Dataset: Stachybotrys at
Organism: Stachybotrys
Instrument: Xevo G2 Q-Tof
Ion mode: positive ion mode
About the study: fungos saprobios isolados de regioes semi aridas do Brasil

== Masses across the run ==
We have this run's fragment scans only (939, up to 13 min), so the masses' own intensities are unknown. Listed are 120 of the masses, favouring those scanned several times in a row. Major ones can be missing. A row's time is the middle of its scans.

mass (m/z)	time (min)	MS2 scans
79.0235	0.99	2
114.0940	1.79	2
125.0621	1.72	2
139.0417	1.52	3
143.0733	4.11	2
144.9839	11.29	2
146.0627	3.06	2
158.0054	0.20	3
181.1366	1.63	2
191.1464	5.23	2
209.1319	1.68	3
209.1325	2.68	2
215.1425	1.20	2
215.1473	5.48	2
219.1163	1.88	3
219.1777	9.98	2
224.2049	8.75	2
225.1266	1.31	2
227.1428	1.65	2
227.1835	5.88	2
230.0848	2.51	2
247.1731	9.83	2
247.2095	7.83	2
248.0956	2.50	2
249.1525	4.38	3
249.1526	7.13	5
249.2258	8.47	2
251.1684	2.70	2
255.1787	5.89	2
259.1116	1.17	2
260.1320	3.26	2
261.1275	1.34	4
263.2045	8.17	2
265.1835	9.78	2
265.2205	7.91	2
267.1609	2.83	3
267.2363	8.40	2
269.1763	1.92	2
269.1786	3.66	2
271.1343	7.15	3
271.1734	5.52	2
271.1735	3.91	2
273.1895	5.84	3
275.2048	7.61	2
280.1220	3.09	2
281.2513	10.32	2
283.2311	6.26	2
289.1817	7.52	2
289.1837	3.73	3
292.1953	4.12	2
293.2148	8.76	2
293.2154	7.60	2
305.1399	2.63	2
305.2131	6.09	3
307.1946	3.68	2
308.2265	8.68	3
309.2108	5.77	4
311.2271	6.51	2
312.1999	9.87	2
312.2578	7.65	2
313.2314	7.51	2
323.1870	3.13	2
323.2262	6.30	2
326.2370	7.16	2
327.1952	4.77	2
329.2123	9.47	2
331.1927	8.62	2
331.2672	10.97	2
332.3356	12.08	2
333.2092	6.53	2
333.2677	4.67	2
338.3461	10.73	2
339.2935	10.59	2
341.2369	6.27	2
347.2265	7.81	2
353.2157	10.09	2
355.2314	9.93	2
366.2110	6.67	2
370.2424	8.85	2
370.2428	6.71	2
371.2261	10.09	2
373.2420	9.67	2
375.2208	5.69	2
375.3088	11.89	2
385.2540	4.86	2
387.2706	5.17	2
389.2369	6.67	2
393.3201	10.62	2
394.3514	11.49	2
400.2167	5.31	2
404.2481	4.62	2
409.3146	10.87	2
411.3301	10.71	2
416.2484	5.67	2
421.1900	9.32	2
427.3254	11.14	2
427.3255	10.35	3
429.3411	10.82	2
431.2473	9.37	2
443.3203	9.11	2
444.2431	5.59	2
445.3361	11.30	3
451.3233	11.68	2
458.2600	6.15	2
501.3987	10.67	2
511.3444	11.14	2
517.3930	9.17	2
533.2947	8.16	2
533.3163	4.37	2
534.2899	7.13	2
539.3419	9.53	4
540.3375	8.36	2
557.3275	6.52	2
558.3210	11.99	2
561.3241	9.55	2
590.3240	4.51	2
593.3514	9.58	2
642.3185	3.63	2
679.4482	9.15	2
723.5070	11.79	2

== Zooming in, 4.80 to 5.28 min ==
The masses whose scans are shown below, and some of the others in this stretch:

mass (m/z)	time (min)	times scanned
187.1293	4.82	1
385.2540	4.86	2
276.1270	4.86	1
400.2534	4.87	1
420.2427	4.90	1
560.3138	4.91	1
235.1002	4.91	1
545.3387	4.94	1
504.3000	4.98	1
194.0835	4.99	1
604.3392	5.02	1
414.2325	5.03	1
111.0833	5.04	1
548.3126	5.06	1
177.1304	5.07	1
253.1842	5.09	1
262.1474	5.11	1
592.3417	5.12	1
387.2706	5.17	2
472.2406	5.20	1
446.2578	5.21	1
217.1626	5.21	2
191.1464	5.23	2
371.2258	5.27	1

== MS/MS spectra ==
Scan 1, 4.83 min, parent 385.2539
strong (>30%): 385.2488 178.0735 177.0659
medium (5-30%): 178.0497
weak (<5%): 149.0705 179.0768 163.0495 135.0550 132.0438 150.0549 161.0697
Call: Ion C23H33N2O3+, likely [M+H]+ of C23H32N2O3; structure open.
Fragment ions: 385.2488: C23H33N2O3+ (precursor); 178.0735: C9H10N2O2+•; 178.0497: C9H8NO3+; 177.0659: C9H9N2O2+; 163.0495: C8H7N2O2+; 150.0549: C8H8NO2+; 149.0705: C8H9N2O+; 135.0550: C7H7N2O+; 132.0438: C8H6NO+
Ranked candidates for C23H32N2O3 [M+H]+: 0.20 CC1CCC2C(C)(C)C(O)CCC2(C)C12Cc1c(O)cc3c(c1O2)CNC3=N; 0.18 CC1CCC2C(C)(C)C(O)CCC2(C)C12Cc1c(O)cc3c(c1O2)C(N)=NC3; 0.62 not listed

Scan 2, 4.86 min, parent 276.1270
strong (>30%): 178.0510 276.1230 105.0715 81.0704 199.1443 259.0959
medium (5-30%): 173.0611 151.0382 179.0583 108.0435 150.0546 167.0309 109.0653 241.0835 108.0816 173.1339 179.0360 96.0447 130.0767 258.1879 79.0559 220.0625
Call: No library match. Formula: undetermined. Mass differences fit C4H8 to 220.0625. Small ions: 109.0653 C7H9O+, 108.0816 C7H10N+, 96.0447 C5H6NO+, 81.0704 C6H9+.

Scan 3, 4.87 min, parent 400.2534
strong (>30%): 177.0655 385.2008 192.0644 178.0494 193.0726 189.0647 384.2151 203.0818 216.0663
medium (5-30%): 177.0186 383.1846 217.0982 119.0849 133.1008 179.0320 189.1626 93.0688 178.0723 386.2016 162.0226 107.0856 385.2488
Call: Best ion formula, uncertain: C24H34NO4+.
Fragment ions: 384.2151: C23H30NO4+ (CH4 lost); 216.0663: C12H10NO3+; 193.0726: C10H11NO3+•; 192.0644: C10H10NO3+; 189.1626: C14H21+; 178.0494: C9H8NO3+; 177.0186: C9H5O4+; 133.1008: C10H13+; 119.0849: C9H11+; 107.0856: C8H11+; 93.0688: C7H9+

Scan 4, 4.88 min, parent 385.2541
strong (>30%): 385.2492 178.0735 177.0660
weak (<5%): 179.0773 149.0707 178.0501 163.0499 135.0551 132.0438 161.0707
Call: Ion C23H33N2O3+, likely [M+H]+ of C23H32N2O3; structure open.
Fragment ions: 385.2492: C23H33N2O3+ (precursor); 178.0735: C9H10N2O2+•; 178.0501: C9H8NO3+; 177.0660: C9H9N2O2+; 163.0499: C8H7N2O2+; 149.0707: C8H9N2O+; 135.0551: C7H7N2O+
Ranked candidates for C23H32N2O3 [M+H]+: 0.20 CC1CCC2C(C)(C)C(O)CCC2(C)C12Cc1c(O)cc3c(c1O2)CNC3=N; 0.18 CC1CCC2C(C)(C)C(O)CCC2(C)C12Cc1c(O)cc3c(c1O2)C(N)=NC3; 0.62 not listed

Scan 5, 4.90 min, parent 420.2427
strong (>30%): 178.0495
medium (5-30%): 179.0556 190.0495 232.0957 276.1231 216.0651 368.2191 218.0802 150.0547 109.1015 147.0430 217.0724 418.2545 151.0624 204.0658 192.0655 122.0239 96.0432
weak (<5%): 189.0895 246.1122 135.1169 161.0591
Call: Ion C23H34NO6+, likely [M+H]+ of C23H33NO6; structure open.
Fragment ions: 276.1231: C15H18NO4+; 246.1122: C14H16NO3+; 232.0957: C13H14NO3+; 218.0802: C12H12NO3+; 216.0651: C12H10NO3+; 204.0658: C11H10NO3+; 192.0655: C10H10NO3+; 190.0495: C10H8NO3+; 189.0895: C12H13O2+; 178.0495: C9H8NO3+; 161.0591: C10H9O2+; 150.0547: C8H8NO2+; 147.0430: C9H7O2+; 135.1169: C10H15+; 122.0239: C6H4NO2+; 109.1015: C8H13+; 96.0432: C5H6NO+

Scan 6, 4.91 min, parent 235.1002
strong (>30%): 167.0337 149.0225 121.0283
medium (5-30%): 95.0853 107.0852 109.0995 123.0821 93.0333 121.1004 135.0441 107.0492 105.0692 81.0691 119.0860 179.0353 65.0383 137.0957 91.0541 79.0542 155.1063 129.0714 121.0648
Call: Composition C13H15O4+; not identified further.
Fragment ions: 167.0337: C8H7O4+ (C5H8 lost); 149.0225: C8H5O3+ (C5H10O lost); 137.0957: C9H13O+ (C4H2O3 lost); 135.0441: C8H7O2+; 121.1004: C9H13+; 121.0648: C8H9O+; 121.0283: C7H5O2+; 119.0860: C9H11+; 107.0852: C8H11+; 107.0492: C7H7O+; 105.0692: C8H9+; 95.0853: C7H11+; 93.0333: C6H5O+; 91.0541: C7H7+; 81.0691: C6H9+; 79.0542: C6H7+; 65.0383: C5H5+

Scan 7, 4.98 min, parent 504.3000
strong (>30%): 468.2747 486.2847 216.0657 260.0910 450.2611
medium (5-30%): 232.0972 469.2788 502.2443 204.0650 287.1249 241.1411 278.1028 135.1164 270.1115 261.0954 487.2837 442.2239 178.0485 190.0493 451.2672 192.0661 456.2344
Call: Ion C28H42NO7+, likely [M+H]+ of C28H41NO7; structure open.
Fragment ions: 486.2847: C28H40NO6+ (H2O lost); 468.2747: C28H38NO5+ (2 H2O lost); 456.2344: C26H34NO6+; 450.2611: C28H36NO4+ (3 H2O lost); 442.2239: C25H32NO6+; 278.1028: C14H16NO5+; 270.1115: C16H16NO3+; 260.0910: C14H14NO4+; 232.0972: C13H14NO3+; 216.0657: C12H10NO3+; 204.0650: C11H10NO3+; 192.0661: C10H10NO3+; 190.0493: C10H8NO3+; 178.0485: C9H8NO3+; 135.1164: C10H15+

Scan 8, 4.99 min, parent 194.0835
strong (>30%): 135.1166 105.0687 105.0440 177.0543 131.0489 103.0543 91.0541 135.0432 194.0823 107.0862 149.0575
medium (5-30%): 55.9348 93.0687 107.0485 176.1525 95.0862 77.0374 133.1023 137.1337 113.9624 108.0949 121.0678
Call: Composition C10H12NO3+; not identified further.
Fragment ions: 194.0823: C10H12NO3+ (precursor); 177.0543: C10H9O3+ (NH3 lost); 135.0432: C8H7O2+ (C2H5NO lost); 131.0489: C9H7O+ (CH5NO2 lost); 107.0862: C8H11+ (C2HNO3 lost); 107.0485: C7H7O+ (C3H5NO2 lost); 105.0687: C8H9+ (C2H3NO3 lost); 103.0543: C8H7+ (C2H5NO3 lost); 95.0862: C7H11+ (C3HNO3 lost); 93.0687: C7H9+; 91.0541: C7H7+; 77.0374: C6H5+

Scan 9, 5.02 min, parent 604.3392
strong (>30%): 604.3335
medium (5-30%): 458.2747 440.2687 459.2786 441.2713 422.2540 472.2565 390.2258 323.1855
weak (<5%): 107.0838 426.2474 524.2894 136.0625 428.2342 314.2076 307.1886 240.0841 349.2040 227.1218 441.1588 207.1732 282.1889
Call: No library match. Formula: undetermined. Mass differences fit C6H10O4 to 458.2747.

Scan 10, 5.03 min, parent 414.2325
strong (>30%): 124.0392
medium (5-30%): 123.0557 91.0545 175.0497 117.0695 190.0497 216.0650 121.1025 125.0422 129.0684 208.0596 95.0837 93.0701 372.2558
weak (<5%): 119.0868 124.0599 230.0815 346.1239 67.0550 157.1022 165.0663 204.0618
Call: Best ion formula, uncertain: C24H32NO5+. A better scan would help confirm this.
Fragment ions: 230.0815: C13H12NO3+; 216.0650: C12H10NO3+; 208.0596: C10H10NO4+; 190.0497: C10H8NO3+; 124.0392: C6H6NO2+; 117.0695: C9H9+; 93.0701: C7H9+; 91.0545: C7H7+; 67.0550: C5H7+

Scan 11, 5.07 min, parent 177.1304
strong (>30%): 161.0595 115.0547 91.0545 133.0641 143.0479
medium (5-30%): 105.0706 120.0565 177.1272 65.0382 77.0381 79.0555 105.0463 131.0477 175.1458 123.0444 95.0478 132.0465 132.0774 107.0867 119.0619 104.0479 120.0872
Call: Ion C12H17O+, likely [M+H]+ of C12H16O; structure open. A better scan would help confirm this.
Fragment ions: 177.1272: C12H17O+ (precursor); 133.0641: C9H9O+ (C3H8 lost); 120.0565: C8H8O+•; 115.0547: C9H7+; 105.0706: C8H9+ (C4H8O lost); 91.0545: C7H7+ (C5H10O lost); 77.0381: C6H5+; 65.0382: C5H5+

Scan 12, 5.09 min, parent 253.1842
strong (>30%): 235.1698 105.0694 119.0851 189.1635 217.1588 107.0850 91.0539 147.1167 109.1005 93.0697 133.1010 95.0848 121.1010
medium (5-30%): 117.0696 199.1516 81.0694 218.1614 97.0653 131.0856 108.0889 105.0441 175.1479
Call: Composition C15H25O3+; not identified further.
Fragment ions: 235.1698: C15H23O2+ (H2O lost); 217.1588: C15H21O+ (2 H2O lost); 189.1635: C14H21+ (CH2O2 + H2O lost); 175.1479: C13H19+ (C2H6O3 lost); 147.1167: C11H15+; 133.1010: C10H13+; 131.0856: C10H11+; 121.1010: C9H13+; 119.0851: C9H11+; 117.0696: C9H9+; 109.1005: C8H13+; 107.0850: C8H11+; 105.0694: C8H9+; 97.0653: C6H9O+; 95.0848: C7H11+; 93.0697: C7H9+; 91.0539: C7H7+; 81.0694: C6H9+

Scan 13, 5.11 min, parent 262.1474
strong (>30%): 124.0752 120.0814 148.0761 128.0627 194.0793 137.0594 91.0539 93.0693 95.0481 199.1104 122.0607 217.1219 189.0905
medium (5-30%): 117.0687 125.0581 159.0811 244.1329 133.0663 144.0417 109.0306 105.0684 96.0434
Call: Ion C15H20NO3+, likely [M+H]+ of C15H19NO3; structure open.
Fragment ions: 244.1329: C15H18NO2+ (H2O lost); 217.1219: C14H17O2+ (CH3NO lost); 199.1104: C14H15O+ (CH5NO2 lost); 189.0905: C12H13O2+ (C3H7NO lost); 159.0811: C11H11O+; 148.0761: C9H10NO+; 137.0594: C8H9O2+; 128.0627: C10H8+•; 124.0752: C7H10NO+; 122.0607: C7H8NO+; 120.0814: C8H10N+; 117.0687: C9H9+; 96.0434: C5H6NO+; 95.0481: C6H7O+; 93.0693: C7H9+; 91.0539: C7H7+

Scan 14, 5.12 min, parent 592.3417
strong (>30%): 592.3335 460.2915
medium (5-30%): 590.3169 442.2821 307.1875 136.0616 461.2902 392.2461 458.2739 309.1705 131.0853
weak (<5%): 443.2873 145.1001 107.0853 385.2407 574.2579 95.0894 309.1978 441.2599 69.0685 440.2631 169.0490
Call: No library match. Formula: undetermined. Mass differences fit C5H8O4 to 460.2915. Small ions: 131.0853 C10H11+, 107.0853 C8H11+.

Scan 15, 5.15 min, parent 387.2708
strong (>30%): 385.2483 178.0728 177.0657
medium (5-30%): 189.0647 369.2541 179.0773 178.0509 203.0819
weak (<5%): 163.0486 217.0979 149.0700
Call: Ion C23H35N2O3+, likely [M+H]+ of C23H34N2O3; structure open.

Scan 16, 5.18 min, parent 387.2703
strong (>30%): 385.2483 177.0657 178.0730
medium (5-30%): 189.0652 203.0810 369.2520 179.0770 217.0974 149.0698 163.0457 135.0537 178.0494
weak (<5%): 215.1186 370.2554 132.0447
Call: Ion C23H35N2O3+, likely [M+H]+ of C23H34N2O3; structure open.
Fragment ions: 369.2520: C23H33N2O2+ (H2O lost); 217.0974: C12H13N2O2+; 215.1186: C13H15N2O+; 203.0810: C11H11N2O2+; 189.0652: C10H9N2O2+; 178.0730: C9H10N2O2+•; 178.0494: C9H8NO3+; 177.0657: C9H9N2O2+; 149.0698: C8H9N2O+

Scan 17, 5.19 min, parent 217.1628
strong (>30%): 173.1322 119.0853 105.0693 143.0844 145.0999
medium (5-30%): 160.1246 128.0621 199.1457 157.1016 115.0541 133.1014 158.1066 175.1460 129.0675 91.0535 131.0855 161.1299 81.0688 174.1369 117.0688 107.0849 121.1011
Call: Composition C15H21O+; not identified further.
Fragment ions: 173.1322: C13H17+ (C2H4O lost); 160.1246: C12H16+•; 157.1016: C12H13+ (C3H8O lost); 145.0999: C11H13+ (C4H8O lost); 143.0844: C11H11+ (C4H10O lost); 133.1014: C10H13+ (C5H8O lost); 131.0855: C10H11+ (C5H10O lost); 128.0621: C10H8+•; 121.1011: C9H13+ (C6H8O lost); 119.0853: C9H11+ (C6H10O lost); 117.0688: C9H9+; 115.0541: C9H7+; 107.0849: C8H11+; 105.0693: C8H9+; 91.0535: C7H7+; 81.0688: C6H9+

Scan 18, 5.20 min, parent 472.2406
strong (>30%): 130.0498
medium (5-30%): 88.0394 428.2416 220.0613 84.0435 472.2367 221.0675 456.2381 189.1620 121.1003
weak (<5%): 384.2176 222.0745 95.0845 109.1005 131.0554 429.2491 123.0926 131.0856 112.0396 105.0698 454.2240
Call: Best ion formula, uncertain: C23H38NO7S+.
Fragment ions: 472.2367: C23H38NO7S+ (precursor); 222.0745: C11H12NO4+; 220.0613: C11H10NO4+; 189.1620: C14H21+; 130.0498: C5H8NO3+; 121.1003: C9H13+; 95.0845: C7H11+; 88.0394: C3H6NO2+; 84.0435: C4H6NO+

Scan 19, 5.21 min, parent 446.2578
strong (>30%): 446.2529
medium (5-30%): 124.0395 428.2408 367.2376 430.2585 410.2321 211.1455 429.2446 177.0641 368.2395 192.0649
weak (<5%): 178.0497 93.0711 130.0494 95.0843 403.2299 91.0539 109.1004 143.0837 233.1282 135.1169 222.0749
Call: Best ion formula, uncertain: C25H36NO6+.
Fragment ions: 446.2529: C25H36NO6+ (precursor); 428.2408: C25H34NO5+ (H2O lost); 410.2321: C25H32NO4+ (2 H2O lost); 222.0749: C11H12NO4+; 192.0649: C10H10NO3+; 178.0497: C9H8NO3+; 135.1169: C10H15+; 130.0494: C5H8NO3+; 124.0395: C6H6NO2+; 109.1004: C8H13+; 95.0843: C7H11+; 91.0539: C7H7+

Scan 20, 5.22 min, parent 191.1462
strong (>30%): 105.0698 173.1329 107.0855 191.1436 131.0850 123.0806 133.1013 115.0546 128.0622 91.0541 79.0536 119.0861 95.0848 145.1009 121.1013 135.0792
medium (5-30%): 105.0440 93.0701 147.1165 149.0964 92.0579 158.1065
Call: Composition C13H19O+; not identified further. A better scan would help confirm this.
Fragment ions: 191.1436: C13H19O+ (precursor); 173.1329: C13H17+ (H2O lost); 149.0964: C10H13O+ (C3H6 lost); 147.1165: C11H15+ (C2H4O lost); 145.1009: C11H13+ (C2H6O lost); 135.0792: C9H11O+ (C4H8 lost); 133.1013: C10H13+ (C3H6O lost); 131.0850: C10H11+ (C3H8O lost); 123.0806: C8H11O+ (C5H8 lost); 121.1013: C9H13+ (C4H6O lost); 119.0861: C9H11+ (C4H8O lost); 107.0855: C8H11+ (C5H8O lost); 105.0698: C8H9+ (C5H10O lost); 95.0848: C7H11+ (C6H8O lost); 93.0701: C7H9+ (C6H10O lost); 91.0541: C7H7+; 79.0536: C6H7+

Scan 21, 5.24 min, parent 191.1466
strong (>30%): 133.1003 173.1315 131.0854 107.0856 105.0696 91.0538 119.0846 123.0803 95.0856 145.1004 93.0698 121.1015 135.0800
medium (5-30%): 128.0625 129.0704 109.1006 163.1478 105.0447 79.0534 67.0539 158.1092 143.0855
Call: Composition C13H19O+; not identified further.
Fragment ions: 173.1315: C13H17+ (H2O lost); 163.1478: C12H19+ (CO lost); 158.1092: C12H14+•; 145.1004: C11H13+ (C2H6O lost); 143.0855: C11H11+; 135.0800: C9H11O+ (C4H8 lost); 133.1003: C10H13+ (C3H6O lost); 131.0854: C10H11+ (C3H8O lost); 129.0704: C10H9+; 123.0803: C8H11O+ (C5H8 lost); 121.1015: C9H13+ (C4H6O lost); 119.0846: C9H11+ (C4H8O lost); 109.1006: C8H13+ (C5H6O lost); 107.0856: C8H11+ (C5H8O lost); 105.0696: C8H9+ (C5H10O lost); 95.0856: C7H11+ (C6H8O lost); 93.0698: C7H9+ (C6H10O lost); 91.0538: C7H7+; 79.0534: C6H7+; 67.0539: C5H7+

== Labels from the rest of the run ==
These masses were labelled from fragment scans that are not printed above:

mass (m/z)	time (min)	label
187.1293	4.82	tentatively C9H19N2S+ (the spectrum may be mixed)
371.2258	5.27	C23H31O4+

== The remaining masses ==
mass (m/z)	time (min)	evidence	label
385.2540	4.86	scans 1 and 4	probably C23H32N2O3 [M+H]+
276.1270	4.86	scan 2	unlabelled
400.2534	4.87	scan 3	tentatively C24H34NO4+
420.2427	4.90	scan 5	probably C23H33NO6 [M+H]+
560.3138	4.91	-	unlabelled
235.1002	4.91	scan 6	C13H15O4+
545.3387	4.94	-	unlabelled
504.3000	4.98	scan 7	probably C28H41NO7 [M+H]+
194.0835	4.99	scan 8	C10H12NO3+
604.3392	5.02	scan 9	unlabelled
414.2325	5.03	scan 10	tentatively C24H32NO5+
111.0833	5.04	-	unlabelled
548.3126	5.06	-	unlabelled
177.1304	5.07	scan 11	probably C12H16O [M+H]+
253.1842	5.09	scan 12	C15H25O3+
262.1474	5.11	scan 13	probably C15H19NO3 [M+H]+
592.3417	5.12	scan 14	unlabelled
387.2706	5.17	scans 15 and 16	probably C23H34N2O3 [M+H]+
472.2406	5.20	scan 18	tentatively C23H38NO7S+
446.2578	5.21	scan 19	tentatively C25H36NO6+
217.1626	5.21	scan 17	C15H21O+
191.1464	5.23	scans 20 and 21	probably C13H19O+